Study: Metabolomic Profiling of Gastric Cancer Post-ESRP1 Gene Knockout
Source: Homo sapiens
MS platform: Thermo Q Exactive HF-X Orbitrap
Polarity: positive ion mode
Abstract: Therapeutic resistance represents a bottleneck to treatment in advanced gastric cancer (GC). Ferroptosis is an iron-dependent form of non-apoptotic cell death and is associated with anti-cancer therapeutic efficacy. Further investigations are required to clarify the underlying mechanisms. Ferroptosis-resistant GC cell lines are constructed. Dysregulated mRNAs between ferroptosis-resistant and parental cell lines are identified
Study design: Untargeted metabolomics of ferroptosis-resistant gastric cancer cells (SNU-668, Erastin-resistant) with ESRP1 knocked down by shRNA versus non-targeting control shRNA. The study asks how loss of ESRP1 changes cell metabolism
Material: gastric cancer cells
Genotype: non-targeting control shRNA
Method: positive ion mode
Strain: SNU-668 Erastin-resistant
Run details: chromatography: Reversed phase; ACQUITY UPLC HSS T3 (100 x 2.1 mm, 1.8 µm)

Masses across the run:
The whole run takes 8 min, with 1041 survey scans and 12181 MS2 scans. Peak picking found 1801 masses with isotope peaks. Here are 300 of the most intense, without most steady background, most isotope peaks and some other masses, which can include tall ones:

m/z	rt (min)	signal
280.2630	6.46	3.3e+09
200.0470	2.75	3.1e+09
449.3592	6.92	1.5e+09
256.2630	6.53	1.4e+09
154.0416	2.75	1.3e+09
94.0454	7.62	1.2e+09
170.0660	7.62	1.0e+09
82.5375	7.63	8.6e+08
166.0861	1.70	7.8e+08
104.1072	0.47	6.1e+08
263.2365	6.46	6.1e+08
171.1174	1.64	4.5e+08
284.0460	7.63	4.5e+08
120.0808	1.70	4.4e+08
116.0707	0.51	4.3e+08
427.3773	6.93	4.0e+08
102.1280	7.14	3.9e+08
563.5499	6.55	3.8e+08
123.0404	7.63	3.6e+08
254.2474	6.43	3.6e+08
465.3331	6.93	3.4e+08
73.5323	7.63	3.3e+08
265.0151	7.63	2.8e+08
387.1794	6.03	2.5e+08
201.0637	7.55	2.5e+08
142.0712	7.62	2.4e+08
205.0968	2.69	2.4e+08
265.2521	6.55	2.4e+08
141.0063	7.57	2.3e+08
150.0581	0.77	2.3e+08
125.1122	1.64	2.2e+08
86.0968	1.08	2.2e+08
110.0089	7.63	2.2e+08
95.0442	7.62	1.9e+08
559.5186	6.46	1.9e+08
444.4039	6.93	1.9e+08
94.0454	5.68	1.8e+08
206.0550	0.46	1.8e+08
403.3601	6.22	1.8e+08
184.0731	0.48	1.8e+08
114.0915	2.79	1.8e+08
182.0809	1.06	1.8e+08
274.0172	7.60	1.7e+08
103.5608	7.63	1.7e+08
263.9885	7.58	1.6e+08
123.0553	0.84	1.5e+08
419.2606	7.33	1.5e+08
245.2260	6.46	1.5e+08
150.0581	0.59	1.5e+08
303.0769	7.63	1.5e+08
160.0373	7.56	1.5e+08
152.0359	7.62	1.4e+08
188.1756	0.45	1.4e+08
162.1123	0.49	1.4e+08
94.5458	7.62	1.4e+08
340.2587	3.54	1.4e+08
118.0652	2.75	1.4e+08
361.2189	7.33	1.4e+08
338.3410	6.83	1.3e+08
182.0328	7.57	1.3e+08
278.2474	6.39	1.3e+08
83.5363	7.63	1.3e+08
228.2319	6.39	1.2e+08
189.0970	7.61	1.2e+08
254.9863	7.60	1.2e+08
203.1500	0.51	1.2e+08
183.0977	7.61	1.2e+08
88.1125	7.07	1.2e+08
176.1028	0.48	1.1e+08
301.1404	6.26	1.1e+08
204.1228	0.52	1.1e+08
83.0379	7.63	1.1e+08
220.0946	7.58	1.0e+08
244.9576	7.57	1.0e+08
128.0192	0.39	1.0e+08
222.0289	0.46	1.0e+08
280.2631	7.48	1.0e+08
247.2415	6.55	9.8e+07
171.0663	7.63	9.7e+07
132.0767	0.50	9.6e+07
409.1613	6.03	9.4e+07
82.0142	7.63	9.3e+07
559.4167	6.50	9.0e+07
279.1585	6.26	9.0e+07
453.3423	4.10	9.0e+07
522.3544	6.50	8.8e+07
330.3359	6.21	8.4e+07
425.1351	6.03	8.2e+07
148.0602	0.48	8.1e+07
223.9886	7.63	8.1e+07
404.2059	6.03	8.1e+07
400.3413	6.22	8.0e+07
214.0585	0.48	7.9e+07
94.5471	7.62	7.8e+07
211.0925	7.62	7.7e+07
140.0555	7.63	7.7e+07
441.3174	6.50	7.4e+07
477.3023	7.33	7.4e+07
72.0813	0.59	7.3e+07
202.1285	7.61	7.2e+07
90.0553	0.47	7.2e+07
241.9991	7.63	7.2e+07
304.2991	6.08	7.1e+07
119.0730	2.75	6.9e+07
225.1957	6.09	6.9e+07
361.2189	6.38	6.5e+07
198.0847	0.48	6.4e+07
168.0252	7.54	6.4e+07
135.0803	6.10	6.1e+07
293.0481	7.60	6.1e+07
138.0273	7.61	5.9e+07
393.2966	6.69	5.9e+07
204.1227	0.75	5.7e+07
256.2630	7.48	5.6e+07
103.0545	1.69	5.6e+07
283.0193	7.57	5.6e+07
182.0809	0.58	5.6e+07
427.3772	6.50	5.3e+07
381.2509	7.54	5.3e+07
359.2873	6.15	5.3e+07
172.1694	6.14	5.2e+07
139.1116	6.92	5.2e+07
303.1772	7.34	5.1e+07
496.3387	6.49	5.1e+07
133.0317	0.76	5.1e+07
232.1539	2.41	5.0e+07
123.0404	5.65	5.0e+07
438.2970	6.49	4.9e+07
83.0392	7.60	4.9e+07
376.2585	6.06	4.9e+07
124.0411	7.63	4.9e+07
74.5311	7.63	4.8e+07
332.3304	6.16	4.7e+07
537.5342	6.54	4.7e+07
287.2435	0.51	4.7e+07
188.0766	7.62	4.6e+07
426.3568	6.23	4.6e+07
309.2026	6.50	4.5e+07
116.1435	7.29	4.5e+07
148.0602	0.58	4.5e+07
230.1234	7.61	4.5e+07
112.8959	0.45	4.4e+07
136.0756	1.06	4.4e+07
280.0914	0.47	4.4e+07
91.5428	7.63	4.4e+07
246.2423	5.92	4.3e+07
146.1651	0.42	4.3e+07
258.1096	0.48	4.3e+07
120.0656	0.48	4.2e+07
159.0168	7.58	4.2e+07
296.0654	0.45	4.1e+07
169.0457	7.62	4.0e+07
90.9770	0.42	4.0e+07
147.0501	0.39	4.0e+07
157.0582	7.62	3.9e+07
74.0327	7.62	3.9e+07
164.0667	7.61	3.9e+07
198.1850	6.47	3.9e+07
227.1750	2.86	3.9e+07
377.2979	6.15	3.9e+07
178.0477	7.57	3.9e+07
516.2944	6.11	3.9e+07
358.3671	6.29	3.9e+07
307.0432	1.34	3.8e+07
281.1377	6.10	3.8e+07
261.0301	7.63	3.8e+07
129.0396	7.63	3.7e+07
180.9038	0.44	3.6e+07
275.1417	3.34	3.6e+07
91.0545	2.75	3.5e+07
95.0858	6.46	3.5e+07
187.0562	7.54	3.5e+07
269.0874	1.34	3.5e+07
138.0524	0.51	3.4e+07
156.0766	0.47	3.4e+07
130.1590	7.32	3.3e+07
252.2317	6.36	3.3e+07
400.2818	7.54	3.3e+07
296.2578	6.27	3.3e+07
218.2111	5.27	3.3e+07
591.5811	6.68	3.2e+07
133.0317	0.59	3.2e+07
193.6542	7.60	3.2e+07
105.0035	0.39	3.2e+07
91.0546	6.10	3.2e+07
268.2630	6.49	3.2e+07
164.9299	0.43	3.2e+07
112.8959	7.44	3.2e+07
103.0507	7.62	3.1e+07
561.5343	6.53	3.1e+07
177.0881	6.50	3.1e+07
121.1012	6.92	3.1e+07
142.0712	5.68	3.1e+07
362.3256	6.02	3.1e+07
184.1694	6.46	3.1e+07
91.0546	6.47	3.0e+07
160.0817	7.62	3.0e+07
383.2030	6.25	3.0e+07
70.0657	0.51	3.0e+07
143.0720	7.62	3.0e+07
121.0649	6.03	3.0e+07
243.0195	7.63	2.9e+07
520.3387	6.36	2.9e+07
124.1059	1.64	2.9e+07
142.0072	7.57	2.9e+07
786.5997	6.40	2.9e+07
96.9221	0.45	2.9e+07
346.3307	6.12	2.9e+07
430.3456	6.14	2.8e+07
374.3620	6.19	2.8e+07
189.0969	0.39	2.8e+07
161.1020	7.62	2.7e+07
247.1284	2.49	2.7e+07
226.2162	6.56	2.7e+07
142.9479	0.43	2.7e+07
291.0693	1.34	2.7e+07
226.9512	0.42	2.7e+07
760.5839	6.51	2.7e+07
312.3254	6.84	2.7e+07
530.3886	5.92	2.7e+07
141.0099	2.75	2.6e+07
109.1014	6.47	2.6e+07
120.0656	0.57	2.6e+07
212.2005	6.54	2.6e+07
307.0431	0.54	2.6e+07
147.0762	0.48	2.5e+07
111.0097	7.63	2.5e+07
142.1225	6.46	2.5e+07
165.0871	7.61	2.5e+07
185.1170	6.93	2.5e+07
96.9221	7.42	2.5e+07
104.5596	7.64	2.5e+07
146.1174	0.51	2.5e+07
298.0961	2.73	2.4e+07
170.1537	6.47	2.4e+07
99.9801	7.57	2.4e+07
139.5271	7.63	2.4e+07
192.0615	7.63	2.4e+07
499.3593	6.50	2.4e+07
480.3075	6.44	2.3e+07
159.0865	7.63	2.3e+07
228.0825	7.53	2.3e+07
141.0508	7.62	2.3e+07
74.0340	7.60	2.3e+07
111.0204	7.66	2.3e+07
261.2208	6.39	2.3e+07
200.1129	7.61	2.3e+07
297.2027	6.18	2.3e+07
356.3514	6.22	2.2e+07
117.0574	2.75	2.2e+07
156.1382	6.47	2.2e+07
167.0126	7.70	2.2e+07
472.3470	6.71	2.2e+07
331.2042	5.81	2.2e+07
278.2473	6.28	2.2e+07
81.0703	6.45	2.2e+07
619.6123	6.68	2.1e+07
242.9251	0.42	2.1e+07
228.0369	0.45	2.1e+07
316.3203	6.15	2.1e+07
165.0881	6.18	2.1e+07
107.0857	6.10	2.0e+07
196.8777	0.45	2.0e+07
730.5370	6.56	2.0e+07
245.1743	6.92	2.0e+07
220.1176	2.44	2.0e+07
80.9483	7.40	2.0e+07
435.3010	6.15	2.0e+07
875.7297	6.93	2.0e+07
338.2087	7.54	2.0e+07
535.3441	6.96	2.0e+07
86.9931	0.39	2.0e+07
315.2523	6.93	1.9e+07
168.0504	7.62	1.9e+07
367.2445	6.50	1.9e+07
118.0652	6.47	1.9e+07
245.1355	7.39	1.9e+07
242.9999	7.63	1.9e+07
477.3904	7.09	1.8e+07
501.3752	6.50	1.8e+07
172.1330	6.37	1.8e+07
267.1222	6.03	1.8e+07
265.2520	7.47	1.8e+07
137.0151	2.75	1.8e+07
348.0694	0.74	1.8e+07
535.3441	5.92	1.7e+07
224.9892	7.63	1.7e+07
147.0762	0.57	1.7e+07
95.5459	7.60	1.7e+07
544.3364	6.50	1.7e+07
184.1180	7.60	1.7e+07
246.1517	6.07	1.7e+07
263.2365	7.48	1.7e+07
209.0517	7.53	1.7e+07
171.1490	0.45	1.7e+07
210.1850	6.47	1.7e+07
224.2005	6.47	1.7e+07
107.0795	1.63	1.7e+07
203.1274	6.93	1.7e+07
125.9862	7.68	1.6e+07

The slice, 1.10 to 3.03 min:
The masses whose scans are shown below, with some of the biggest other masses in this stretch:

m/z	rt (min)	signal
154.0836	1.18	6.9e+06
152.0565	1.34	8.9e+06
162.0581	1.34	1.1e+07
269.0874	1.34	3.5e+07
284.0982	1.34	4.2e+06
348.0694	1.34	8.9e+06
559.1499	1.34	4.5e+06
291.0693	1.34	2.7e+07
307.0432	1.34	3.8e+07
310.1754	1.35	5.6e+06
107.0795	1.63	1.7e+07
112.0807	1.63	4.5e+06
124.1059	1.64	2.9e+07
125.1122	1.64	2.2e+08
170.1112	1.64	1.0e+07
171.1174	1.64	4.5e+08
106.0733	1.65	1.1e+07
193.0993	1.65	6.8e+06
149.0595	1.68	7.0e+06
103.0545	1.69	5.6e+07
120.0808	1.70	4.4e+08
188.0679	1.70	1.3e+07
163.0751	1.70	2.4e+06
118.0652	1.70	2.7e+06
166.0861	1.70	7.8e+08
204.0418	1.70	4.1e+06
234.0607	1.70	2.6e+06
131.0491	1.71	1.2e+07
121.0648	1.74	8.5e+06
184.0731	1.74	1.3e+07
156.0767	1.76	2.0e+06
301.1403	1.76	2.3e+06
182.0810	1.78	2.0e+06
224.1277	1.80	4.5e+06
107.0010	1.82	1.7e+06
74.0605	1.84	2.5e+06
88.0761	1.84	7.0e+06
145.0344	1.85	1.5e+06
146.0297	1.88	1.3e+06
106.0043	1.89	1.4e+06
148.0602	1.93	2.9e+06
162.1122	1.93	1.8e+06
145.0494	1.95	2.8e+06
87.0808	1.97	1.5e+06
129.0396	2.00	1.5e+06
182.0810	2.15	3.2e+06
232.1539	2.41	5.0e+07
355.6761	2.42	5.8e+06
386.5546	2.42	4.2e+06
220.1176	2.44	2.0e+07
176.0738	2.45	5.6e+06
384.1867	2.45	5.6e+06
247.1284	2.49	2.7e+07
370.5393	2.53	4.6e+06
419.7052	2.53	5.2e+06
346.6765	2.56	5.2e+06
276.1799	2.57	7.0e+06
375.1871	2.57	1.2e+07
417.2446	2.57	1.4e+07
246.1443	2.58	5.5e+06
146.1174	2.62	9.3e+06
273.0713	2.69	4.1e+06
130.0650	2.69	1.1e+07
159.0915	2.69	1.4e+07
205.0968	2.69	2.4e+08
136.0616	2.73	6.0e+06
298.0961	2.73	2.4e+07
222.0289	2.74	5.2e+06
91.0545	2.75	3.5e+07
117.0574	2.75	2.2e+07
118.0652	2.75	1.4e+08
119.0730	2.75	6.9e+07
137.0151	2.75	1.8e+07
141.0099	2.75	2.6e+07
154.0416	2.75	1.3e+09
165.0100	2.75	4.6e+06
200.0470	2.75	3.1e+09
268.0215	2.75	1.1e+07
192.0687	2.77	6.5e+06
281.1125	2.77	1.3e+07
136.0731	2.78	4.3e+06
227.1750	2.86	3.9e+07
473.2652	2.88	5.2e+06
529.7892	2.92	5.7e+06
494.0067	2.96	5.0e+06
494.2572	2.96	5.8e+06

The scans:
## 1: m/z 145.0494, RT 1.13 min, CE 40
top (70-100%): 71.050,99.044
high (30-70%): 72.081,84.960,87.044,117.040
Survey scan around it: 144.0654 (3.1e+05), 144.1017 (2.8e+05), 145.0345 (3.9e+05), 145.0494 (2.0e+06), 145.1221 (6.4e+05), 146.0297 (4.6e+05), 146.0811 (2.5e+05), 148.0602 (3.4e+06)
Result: Ion formula C6H9O4+; adduct and structure open.
Annotated peaks:
- m/z 71.050 C4H7O+ (C2H2O3 lost)
- m/z 87.044 C4H7O2+ (C2H2O2 lost)
- m/z 99.044 C5H7O2+ (CH2O2 lost)

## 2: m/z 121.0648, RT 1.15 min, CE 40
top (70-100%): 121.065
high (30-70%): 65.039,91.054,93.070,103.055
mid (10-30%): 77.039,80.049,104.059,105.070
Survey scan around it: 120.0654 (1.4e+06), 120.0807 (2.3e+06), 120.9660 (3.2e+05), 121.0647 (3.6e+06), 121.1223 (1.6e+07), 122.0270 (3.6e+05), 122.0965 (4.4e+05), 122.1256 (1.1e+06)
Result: Ion formula C8H9O+; adduct and structure open.
Annotated peaks:
- m/z 65.039 C5H5+ (C3H4O lost)
- m/z 77.039 C6H5+ (C2H4O lost)
- m/z 91.054 C7H7+ (CH2O lost)
- m/z 93.070 C7H9+ (CO lost)
- m/z 103.055 C8H7+ (H2O lost)
- m/z 121.065 C8H9O+ precursor

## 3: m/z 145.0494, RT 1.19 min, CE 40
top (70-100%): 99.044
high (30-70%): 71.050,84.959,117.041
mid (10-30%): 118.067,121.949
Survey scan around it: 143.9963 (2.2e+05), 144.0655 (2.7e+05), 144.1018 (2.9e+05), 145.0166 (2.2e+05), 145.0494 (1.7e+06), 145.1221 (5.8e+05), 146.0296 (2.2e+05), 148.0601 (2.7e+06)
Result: Ion formula C6H9O4+; adduct and structure open.
Annotated peaks:
- m/z 71.050 C4H7O+ (C2H2O3 lost)
- m/z 99.044 C5H7O2+ (CH2O2 lost)

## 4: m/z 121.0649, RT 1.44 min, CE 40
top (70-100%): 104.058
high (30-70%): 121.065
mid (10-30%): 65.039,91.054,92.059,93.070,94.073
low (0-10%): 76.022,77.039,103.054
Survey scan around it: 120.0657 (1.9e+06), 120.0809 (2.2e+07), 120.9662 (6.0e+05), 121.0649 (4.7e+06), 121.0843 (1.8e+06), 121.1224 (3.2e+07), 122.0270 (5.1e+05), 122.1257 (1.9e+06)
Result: Ion formula C8H9O+; adduct and structure open. The spectrum may be mixed.

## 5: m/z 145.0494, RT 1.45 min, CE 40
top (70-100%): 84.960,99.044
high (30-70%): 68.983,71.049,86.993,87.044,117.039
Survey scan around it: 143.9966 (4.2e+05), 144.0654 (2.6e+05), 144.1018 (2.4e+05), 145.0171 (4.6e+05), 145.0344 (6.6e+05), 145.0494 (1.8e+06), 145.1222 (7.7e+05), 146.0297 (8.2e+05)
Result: Ion formula C6H9O4+; adduct and structure open. Much of the strong signal is not assigned to this ion. The spectrum may be mixed.

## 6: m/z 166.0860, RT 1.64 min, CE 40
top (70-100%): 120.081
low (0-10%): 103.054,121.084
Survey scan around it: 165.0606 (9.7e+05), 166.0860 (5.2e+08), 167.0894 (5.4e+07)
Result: Ion formula C9H12NO2+; adduct and structure open. Class: Carboxylic acids and derivatives.
Annotated peaks:
- m/z 103.054 C8H7+ (CH5NO2 lost)
- m/z 120.081 C8H10N+ (CH2O2 lost)

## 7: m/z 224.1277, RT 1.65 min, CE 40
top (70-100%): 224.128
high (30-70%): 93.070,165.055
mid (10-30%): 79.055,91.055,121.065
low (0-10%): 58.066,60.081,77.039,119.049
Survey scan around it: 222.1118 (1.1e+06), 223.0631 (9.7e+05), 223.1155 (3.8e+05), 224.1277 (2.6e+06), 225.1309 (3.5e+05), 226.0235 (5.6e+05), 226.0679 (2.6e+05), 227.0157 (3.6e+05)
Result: Ion formula C12H18NO3+; adduct and structure open.
Possible structures for C12H18NO3 [M]+ (probability):
- tyrosine betaine, C[N+](C)(C)C(Cc1ccc(O)cc1)C(=O)O: 0.10
- C[N+](C)(C)CC(OC(=O)O)c1ccccc1 (in silico): 0.05
- not listed: 0.85
Annotated peaks:
- m/z 58.066 C3H8N+
- m/z 60.081 C3H10N+
- m/z 77.039 C6H5+
- m/z 79.055 C6H7+
- m/z 91.055 C7H7+
- m/z 93.070 C7H9+
- m/z 119.049 C8H7O+
- m/z 121.065 C8H9O+
- m/z 165.055 C9H9O3+ (C3H9N lost)
- m/z 224.128 C12H18NO3+ precursor

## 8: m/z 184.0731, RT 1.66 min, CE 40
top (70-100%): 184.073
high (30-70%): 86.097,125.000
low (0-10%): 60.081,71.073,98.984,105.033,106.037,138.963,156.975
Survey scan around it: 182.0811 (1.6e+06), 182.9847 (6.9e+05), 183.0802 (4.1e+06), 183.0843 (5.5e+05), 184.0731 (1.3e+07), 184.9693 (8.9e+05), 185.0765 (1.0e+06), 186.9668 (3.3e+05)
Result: [M]+, C5H15NO4P, C[N+](C)(C)CCOP(=O)(O)O, Phosphocholine [level 2]. Belongs to Organic nitrogen compounds > Organonitrogen compounds.
Annotated peaks:
- m/z 60.081 C3H10N+ protonated trimethylamine
- m/z 86.097 C5H12N+ (H3PO4 lost)
- m/z 98.984 H4O4P+ (C5H11N lost)
- m/z 125.000 C2H6O4P+ (C3H9N lost)
- m/z 184.073 C5H15NO4P+ precursor

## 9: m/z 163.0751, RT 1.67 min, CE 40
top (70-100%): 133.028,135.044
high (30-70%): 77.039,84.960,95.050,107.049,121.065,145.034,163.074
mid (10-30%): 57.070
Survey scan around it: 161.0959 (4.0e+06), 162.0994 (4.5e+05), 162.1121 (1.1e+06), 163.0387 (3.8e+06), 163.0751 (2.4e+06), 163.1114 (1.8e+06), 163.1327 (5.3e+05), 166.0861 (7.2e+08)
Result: Ion formula C10H11O2+; adduct and structure open.
Possible structures for C10H12O3 [M+H-H2O]+ (probability):
- Ethyl 4-methoxybenzoate, CCOC(=O)c1ccc(OC)cc1: 0.36
- not listed: 0.64
Annotated peaks:
- m/z 77.039 C6H5+ (C4H6O2 lost)
- m/z 95.050 C6H7O+ (C4H4O lost)
- m/z 107.049 C7H7O+ (C3H4O lost)
- m/z 121.065 C8H9O+ (C2H2O lost)
- m/z 133.028 C8H5O2+ (C2H6 lost)
- m/z 135.044 C8H7O2+ (C2H4 lost)
- m/z 163.074 C10H11O2+ precursor

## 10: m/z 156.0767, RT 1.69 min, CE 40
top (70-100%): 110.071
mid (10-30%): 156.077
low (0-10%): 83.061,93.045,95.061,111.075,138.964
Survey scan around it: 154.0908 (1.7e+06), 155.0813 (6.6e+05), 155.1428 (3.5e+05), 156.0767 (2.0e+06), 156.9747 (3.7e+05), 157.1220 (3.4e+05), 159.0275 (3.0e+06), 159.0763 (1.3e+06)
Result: histidine, C6H9N3O2, [M+H]+, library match (level 2). SMILES n1c[nH]c(CC(N)C(=O)O)c1. Class: Carboxylic acids and derivatives.
Annotated peaks:
- m/z 83.061 C4H7N2+ (C2H3NO2 lost)
- m/z 93.045 C5H5N2+ (CH5NO2 lost)
- m/z 95.061 C5H7N2+ (CH3NO2 lost)
- m/z 110.071 C5H8N3+ histidine immonium
- m/z 156.077 C6H10N3O2+ precursor

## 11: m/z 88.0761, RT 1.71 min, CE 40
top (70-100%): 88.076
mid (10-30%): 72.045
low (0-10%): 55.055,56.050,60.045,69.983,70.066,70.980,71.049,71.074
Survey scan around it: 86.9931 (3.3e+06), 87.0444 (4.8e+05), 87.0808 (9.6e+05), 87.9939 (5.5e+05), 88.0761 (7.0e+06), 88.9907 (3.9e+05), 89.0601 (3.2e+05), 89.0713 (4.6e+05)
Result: Ion formula C4H10NO+; adduct and structure open.
Possible structures for C4H9NO [M+H]+ (probability):
- Isobutyramide, CC(C)C(N)=O: 0.34
- Dimethylacetamide, CC(=O)N(C)C: 0.17
- Butyramide, CCCC(N)=O: 0.13
- 2-amino-2-methylcyclopropan-1-ol, CC1(N)CC1O: 0.04
- butanal oxime, CCCC=NO: 0.04
- not listed: 0.28
Annotated peaks:
- m/z 56.050 C3H6N+ (CH4O lost)
- m/z 60.045 C2H6NO+ (C2H4 lost)
- m/z 70.066 C4H8N+ (H2O lost)
- m/z 71.049 C4H7O+ (NH3 lost)
- m/z 72.045 C3H6NO+ (CH4 lost)
- m/z 88.076 C4H10NO+ precursor

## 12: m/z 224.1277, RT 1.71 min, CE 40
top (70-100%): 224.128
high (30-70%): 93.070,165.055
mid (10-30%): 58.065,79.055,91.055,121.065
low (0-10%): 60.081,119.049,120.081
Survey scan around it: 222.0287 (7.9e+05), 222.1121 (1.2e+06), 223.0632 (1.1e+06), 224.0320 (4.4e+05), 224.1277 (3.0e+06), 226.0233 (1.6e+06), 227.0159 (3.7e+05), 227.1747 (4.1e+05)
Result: Ion formula C12H18NO3+; adduct and structure open.
Possible structures for C12H18NO3 [M]+ (probability):
- tyrosine betaine, C[N+](C)(C)C(Cc1ccc(O)cc1)C(=O)O: 0.10
- C[N+](C)(C)CC(OC(=O)O)c1ccccc1 (in silico): 0.05
- not listed: 0.85
Annotated peaks:
- m/z 58.065 C3H8N+
- m/z 60.081 C3H10N+
- m/z 79.055 C6H7+
- m/z 91.055 C7H7+
- m/z 93.070 C7H9+
- m/z 119.049 C8H7O+
- m/z 120.081 C8H10N+
- m/z 121.065 C8H9O+
- m/z 165.055 C9H9O3+ (C3H9N lost)
- m/z 224.128 C12H18NO3+ precursor

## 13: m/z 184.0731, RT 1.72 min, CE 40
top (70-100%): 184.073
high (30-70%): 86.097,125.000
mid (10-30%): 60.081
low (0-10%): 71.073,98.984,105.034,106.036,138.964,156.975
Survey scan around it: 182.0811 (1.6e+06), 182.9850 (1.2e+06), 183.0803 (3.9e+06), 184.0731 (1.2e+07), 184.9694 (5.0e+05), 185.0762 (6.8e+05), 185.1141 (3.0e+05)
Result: Level 2: Phosphocholine | C5H15NO4P | [M]+ | C[N+](C)(C)CCOP(=O)(O)O. Belongs to Organic nitrogen compounds > Organonitrogen compounds.
Annotated peaks:
- m/z 60.081 C3H10N+ protonated trimethylamine
- m/z 86.097 C5H12N+ (H3PO4 lost)
- m/z 98.984 H4O4P+ (C5H11N lost)
- m/z 125.000 C2H6O4P+ (C3H9N lost)
- m/z 184.073 C5H15NO4P+ precursor

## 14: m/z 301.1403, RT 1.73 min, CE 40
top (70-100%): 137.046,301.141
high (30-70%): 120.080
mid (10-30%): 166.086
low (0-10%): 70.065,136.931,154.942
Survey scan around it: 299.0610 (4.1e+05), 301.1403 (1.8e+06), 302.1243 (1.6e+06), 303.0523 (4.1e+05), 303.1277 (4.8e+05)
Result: Small ions: 137.046 C5H5N4O+, 120.080 C8H10N+. Commonly read as 120.080 (phenylalanine immonium), though other structures fit. Formula: undetermined. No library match.

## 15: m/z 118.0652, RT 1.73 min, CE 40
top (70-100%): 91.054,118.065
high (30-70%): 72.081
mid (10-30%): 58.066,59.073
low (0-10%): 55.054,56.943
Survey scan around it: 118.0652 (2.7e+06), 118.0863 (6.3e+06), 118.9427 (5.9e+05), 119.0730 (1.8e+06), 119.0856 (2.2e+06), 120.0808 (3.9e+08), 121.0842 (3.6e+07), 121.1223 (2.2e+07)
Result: Ion formula C8H8N+; adduct and structure open.
Annotated peaks:
- m/z 91.054 C7H7+ (HCN lost)
- m/z 118.065 C8H8N+ precursor

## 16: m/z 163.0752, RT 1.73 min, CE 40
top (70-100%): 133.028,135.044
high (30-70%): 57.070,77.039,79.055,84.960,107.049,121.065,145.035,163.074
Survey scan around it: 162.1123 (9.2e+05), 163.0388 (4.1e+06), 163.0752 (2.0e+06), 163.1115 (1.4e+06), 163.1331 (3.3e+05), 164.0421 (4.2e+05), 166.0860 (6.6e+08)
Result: Ion formula C10H11O2+; adduct and structure open.
Possible structures for C10H12O3 [M+H-H2O]+ (probability):
- Ethyl 4-methoxybenzoate, CCOC(=O)c1ccc(OC)cc1: 0.36
- not listed: 0.64
Annotated peaks:
- m/z 77.039 C6H5+ (C4H6O2 lost)
- m/z 79.055 C6H7+ (C4H4O2 lost)
- m/z 107.049 C7H7O+ (C3H4O lost)
- m/z 121.065 C8H9O+ (C2H2O lost)
- m/z 133.028 C8H5O2+ (C2H6 lost)
- m/z 135.044 C8H7O2+ (C2H4 lost)
- m/z 163.074 C10H11O2+ precursor

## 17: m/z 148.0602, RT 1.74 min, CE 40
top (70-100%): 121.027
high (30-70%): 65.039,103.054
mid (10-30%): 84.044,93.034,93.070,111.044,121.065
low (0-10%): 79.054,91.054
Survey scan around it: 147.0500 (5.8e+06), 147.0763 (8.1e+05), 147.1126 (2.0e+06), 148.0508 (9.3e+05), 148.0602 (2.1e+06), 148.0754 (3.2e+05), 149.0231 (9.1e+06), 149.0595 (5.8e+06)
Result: Ion formula C5H10NO4+; adduct and structure open. Much of the strong signal is not assigned to this ion.

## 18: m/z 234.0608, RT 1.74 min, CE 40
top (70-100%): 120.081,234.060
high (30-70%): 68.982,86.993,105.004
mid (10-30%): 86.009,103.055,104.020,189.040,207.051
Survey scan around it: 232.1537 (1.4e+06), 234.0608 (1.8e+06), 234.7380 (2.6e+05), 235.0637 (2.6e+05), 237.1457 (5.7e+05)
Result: Mass differences fit HCN to 207.051, CH3NO to 189.040. Small ions: 103.055 C8H7+. Formula: undetermined. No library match.

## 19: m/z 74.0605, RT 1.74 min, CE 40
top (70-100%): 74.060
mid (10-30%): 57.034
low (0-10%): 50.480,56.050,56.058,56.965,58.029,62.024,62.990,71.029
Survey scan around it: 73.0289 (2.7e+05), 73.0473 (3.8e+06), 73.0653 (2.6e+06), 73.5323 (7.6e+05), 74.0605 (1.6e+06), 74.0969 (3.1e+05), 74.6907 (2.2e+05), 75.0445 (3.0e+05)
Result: Ion C3H8NO+, likely [M+H]+ of C3H7NO; structure open.
Possible structures for C3H7NO [M+H]+ (probability):
- Propanamide, CCC(N)=O: 0.32
- Aminoacetone, CC(=O)CN: 0.12
- N-Methylacetamide, CNC(C)=O: 0.09
- Acetone oxime, CC(C)=NO: 0.06
- 3-Aminopropanal, NCCC=O: 0.04
- not listed: 0.37
Annotated peaks:
- m/z 56.050 C3H6N+ (H2O lost)
- m/z 57.034 C3H5O+ (NH3 lost)
- m/z 58.029 C2H4NO+ (CH4 lost)
- m/z 74.060 C3H8NO+ precursor

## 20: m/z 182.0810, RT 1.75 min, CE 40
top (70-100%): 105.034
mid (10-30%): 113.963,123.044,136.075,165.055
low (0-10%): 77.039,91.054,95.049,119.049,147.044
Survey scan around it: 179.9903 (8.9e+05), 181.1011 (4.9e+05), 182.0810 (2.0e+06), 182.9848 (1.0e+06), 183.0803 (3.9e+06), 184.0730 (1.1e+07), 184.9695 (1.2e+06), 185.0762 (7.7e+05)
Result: Ion C9H12NO3+, likely [M+H]+ of C9H11NO3; structure open.
Annotated peaks:
- m/z 77.039 C6H5+
- m/z 91.054 C7H7+ (C2H5NO3 lost)
- m/z 95.049 C6H7O+ (C3H5NO2 lost)
- m/z 105.034 C7H5O+ (C2H7NO2 lost)
- m/z 119.049 C8H7O+ (CH5NO2 lost)
- m/z 123.044 C7H7O2+ (C2H5NO lost)
- m/z 136.075 C8H10NO+ (CH2O2 lost)
- m/z 147.044 C9H7O2+ (H2O + NH3 lost)
- m/z 165.055 C9H9O3+ (NH3 lost)

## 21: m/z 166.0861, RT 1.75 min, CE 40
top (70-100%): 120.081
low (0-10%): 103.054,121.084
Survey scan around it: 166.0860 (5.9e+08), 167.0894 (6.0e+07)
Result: Ion formula C9H12NO2+; adduct and structure open. Class: Carboxylic acids and derivatives.
Annotated peaks:
- m/z 103.054 C8H7+ (CH5NO2 lost)
- m/z 120.081 C8H10N+ (CH2O2 lost)

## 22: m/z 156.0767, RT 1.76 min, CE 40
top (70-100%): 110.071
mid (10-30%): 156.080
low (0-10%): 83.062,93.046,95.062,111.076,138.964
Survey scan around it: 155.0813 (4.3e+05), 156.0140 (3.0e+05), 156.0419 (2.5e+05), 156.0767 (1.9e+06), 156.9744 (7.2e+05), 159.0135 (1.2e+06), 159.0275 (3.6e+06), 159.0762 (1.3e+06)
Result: Neutral formula C6H9N3O2 ([M+H]+); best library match histidine, SMILES c1ncc(CC(N)C(=O)O)[nH]1. Compound class: Carboxylic acids and derivatives.
Annotated peaks:
- m/z 110.071 C5H8N3+ histidine immonium

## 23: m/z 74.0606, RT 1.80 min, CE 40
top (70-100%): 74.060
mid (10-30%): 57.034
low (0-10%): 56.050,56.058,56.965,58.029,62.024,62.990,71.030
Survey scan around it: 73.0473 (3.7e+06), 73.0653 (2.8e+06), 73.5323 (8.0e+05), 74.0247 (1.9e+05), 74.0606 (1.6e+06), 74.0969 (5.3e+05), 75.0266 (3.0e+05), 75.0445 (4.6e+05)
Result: Ion C3H8NO+, likely [M+H]+ of C3H7NO; structure open. The spectrum may be mixed.
Possible structures for C3H7NO [M+H]+ (probability):
- Propanamide, CCC(N)=O: 0.32
- Aminoacetone, CC(=O)CN: 0.12
- N-Methylacetamide, CNC(C)=O: 0.09
- Acetone oxime, CC(C)=NO: 0.06
- 3-Aminopropanal, NCCC=O: 0.04
- not listed: 0.37
Annotated peaks:
- m/z 56.050 C3H6N+ (H2O lost)
- m/z 57.034 C3H5O+ (NH3 lost)
- m/z 58.029 C2H4NO+ (CH4 lost)
- m/z 74.060 C3H8NO+ precursor

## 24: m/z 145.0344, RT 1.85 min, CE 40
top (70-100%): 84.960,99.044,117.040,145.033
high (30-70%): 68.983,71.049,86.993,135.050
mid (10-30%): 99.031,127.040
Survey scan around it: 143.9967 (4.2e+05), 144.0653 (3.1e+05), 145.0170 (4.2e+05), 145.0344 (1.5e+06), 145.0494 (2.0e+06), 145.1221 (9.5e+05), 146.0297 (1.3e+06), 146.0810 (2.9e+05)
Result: Mass differences fit CO to 117.040. Formula: undetermined. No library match. The spectrum may be mixed.

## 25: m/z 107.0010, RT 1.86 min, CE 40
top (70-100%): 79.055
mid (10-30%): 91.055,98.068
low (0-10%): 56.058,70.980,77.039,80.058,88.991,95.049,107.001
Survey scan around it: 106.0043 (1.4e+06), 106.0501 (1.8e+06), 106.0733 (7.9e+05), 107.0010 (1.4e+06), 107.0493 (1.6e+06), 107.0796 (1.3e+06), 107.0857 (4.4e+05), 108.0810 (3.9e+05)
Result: Formula: undetermined. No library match. The spectrum may be mixed.

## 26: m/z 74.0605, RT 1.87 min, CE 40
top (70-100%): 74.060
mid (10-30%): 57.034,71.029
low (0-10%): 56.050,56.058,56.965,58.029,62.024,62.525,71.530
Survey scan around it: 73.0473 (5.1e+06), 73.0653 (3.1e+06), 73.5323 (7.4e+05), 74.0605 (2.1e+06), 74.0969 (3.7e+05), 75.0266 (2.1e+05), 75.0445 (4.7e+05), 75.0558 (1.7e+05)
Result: Ion C3H8NO+, likely [M+H]+ of C3H7NO; structure open.

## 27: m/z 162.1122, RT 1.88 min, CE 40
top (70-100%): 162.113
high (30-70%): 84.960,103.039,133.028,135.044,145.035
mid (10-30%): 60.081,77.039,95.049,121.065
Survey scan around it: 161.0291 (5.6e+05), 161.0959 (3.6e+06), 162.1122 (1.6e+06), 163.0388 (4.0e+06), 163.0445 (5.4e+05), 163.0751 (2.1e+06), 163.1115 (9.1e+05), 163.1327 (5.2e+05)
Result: Ion formula C7H16NO3+; adduct and structure open.

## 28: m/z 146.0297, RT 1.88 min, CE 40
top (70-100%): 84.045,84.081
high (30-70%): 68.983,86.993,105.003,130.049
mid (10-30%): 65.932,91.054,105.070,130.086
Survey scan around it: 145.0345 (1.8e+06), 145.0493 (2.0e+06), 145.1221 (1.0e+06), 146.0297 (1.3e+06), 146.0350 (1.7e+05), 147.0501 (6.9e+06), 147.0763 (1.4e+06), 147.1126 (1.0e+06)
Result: Formula: undetermined. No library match.

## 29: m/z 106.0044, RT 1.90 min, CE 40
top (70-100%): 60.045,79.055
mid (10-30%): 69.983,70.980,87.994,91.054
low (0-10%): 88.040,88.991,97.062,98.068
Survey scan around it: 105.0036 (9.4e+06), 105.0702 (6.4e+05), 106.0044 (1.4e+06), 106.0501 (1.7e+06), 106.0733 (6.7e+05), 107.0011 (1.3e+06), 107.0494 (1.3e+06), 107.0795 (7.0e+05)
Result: Formula: undetermined. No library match. The spectrum may be mixed.

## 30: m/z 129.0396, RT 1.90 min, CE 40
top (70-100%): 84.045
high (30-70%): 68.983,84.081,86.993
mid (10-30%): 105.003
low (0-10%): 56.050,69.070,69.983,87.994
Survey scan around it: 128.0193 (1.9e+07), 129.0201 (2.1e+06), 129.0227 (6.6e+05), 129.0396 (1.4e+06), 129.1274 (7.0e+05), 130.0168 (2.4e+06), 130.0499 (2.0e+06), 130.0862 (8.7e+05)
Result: Probably not a sample metabolite as such: magnesium adduct ion, MgC4H9O3+. The spectrum may be mixed.

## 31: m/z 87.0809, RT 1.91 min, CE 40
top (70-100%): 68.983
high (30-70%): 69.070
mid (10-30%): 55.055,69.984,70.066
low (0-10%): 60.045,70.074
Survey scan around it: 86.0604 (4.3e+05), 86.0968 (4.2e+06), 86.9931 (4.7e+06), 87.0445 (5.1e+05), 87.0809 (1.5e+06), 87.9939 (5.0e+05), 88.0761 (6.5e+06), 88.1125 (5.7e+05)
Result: Mass differences fit H2O to 69.070. Small ions: 69.070 C5H9+, 55.055 C4H7+. Formula: undetermined. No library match. The spectrum may be mixed.

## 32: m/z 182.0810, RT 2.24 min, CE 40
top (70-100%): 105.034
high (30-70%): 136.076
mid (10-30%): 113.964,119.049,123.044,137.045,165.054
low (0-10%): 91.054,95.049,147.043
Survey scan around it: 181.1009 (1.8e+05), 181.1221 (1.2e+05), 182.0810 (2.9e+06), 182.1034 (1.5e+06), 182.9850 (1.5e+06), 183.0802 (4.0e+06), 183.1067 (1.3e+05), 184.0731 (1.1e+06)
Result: Ion C9H12NO3+, likely [M+H]+ of C9H11NO3; structure open.
Annotated peaks:
- m/z 91.054 C7H7+ (C2H5NO3 lost)
- m/z 95.049 C6H7O+ (C3H5NO2 lost)
- m/z 105.034 C7H5O+ (C2H7NO2 lost)
- m/z 119.049 C8H7O+ (CH5NO2 lost)
- m/z 123.044 C7H7O2+ (C2H5NO lost)
- m/z 136.076 C8H10NO+ (CH2O2 lost)
- m/z 147.043 C9H7O2+ (H2O + NH3 lost)
- m/z 165.054 C9H9O3+ (NH3 lost)

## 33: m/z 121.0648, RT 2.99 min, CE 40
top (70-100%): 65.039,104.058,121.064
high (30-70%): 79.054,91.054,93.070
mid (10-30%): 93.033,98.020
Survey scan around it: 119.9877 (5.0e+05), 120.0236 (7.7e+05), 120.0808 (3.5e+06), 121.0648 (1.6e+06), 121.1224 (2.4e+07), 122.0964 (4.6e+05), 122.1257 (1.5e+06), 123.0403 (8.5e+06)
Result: Ion formula C8H9O+; adduct and structure open. The spectrum may be mixed.
Annotated peaks:
- m/z 65.039 C5H5+ (C3H4O lost)
- m/z 79.054 C6H7+ (C2H2O lost)
- m/z 91.054 C7H7+ (CH2O lost)
- m/z 93.033 C6H5O+ (C2H4 lost)
- m/z 93.070 C7H9+ (CO lost)
- m/z 121.064 C8H9O+ precursor

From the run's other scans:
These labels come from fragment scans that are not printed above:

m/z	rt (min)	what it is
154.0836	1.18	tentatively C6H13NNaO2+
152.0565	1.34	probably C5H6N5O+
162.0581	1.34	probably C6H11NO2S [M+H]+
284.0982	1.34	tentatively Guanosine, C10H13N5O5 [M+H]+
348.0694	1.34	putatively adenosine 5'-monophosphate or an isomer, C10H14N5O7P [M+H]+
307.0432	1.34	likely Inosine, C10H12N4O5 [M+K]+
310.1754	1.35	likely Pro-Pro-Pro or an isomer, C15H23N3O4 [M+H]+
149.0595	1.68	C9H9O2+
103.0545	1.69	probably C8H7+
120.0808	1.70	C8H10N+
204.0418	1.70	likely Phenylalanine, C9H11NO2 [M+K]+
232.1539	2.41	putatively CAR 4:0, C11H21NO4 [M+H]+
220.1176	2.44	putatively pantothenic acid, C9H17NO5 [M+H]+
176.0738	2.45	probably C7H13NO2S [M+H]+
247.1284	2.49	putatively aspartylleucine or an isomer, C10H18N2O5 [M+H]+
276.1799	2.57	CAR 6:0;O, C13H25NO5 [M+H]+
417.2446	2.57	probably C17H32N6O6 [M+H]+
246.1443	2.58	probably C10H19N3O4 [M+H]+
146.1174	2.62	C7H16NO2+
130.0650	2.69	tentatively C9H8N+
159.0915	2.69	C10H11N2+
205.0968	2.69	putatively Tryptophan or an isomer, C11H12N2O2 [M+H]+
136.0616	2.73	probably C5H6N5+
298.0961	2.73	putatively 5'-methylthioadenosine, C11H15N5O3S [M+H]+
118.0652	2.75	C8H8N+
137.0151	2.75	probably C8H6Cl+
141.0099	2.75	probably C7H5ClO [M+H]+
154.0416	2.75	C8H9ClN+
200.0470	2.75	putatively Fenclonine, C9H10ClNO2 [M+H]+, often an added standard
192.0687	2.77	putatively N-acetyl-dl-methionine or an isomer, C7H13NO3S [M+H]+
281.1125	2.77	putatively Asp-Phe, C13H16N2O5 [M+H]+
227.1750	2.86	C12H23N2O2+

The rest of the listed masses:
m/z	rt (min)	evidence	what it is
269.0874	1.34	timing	probably [M+H]+ of the molecule that gives 307.0432 (likely Inosine)
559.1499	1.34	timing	probably [2M+Na]+ of the molecule that gives 307.0432 (likely Inosine)
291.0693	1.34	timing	probably [M+Na]+ of the molecule that gives 307.0432 (likely Inosine)
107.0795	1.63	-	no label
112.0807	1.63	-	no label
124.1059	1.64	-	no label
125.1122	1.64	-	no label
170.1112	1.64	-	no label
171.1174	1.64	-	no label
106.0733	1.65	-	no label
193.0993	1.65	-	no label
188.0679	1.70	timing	probably [M+Na]+ of the molecule that gives 204.0418 (likely Phenylalanine)
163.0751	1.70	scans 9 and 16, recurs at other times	C10H11O2+ (perhaps background, or a peak's tail)
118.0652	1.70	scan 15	C8H8N+
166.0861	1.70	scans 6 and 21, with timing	probably [M+H]+ of the molecule that gives 204.0418 (likely Phenylalanine)
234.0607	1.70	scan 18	no label
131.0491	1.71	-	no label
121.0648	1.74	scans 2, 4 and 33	C8H9O+
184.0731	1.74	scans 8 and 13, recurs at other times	putatively Phosphocholine, C5H15NO4P [M]+ (perhaps background, or a peak's tail)
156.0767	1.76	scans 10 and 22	putatively histidine, C6H9N3O2 [M+H]+
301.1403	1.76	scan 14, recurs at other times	no label (perhaps background, or a peak's tail)
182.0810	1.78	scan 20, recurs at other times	probably C9H11NO3 [M+H]+ (perhaps background, or a peak's tail)
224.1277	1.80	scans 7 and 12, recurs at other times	C12H18NO3+ (perhaps background, or a peak's tail)
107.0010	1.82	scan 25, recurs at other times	no label (perhaps background, or a peak's tail)
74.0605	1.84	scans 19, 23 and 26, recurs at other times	probably C3H7NO [M+H]+ (perhaps background, or a peak's tail)
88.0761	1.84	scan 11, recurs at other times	C4H10NO+ (perhaps background, or a peak's tail)
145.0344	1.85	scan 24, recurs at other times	no label (perhaps background, or a peak's tail)
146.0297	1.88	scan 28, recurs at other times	no label (perhaps background, or a peak's tail)
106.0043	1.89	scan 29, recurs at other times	no label (perhaps background, or a peak's tail)
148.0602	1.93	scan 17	probably C5H10NO4+ (the spectrum may be mixed)
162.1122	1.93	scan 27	probably C7H16NO3+
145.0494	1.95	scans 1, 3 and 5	C6H9O4+
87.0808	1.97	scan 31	no label
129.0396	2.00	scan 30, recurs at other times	probably a magnesium adduct ion (perhaps background, or a peak's tail)
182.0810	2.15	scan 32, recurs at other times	probably C9H11NO3 [M+H]+ (perhaps background, or a peak's tail)
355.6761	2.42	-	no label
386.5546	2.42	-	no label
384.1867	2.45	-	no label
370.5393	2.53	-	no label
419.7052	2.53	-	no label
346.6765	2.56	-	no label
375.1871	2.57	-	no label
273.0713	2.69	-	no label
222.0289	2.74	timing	probably [M+Na]+ of the molecule that gives 200.0470 (putatively Fenclonine), often an added standard
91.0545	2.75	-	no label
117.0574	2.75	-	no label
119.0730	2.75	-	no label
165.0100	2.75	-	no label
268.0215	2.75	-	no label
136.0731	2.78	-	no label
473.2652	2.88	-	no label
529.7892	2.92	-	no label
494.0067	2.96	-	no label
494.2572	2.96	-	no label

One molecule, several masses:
- At 1.34 min, 4 masses probably come from one molecule, likely Inosine (C10H12N4O5): 307.0432 [M+K]+, 269.0874 [M+H]+, 291.0693 [M+Na]+ and 559.1499 [2M+Na]+.
- At 1.70 min, 3 masses probably come from one molecule, likely Phenylalanine (C9H11NO2): 204.0418 [M+K]+, 166.0861 [M+H]+ and 188.0679 [M+Na]+.
- At 2.75 min, 2 masses probably come from one molecule, putatively Fenclonine (C9H10ClNO2), often an added standard: 200.0470 [M+H]+ and 222.0289 [M+Na]+.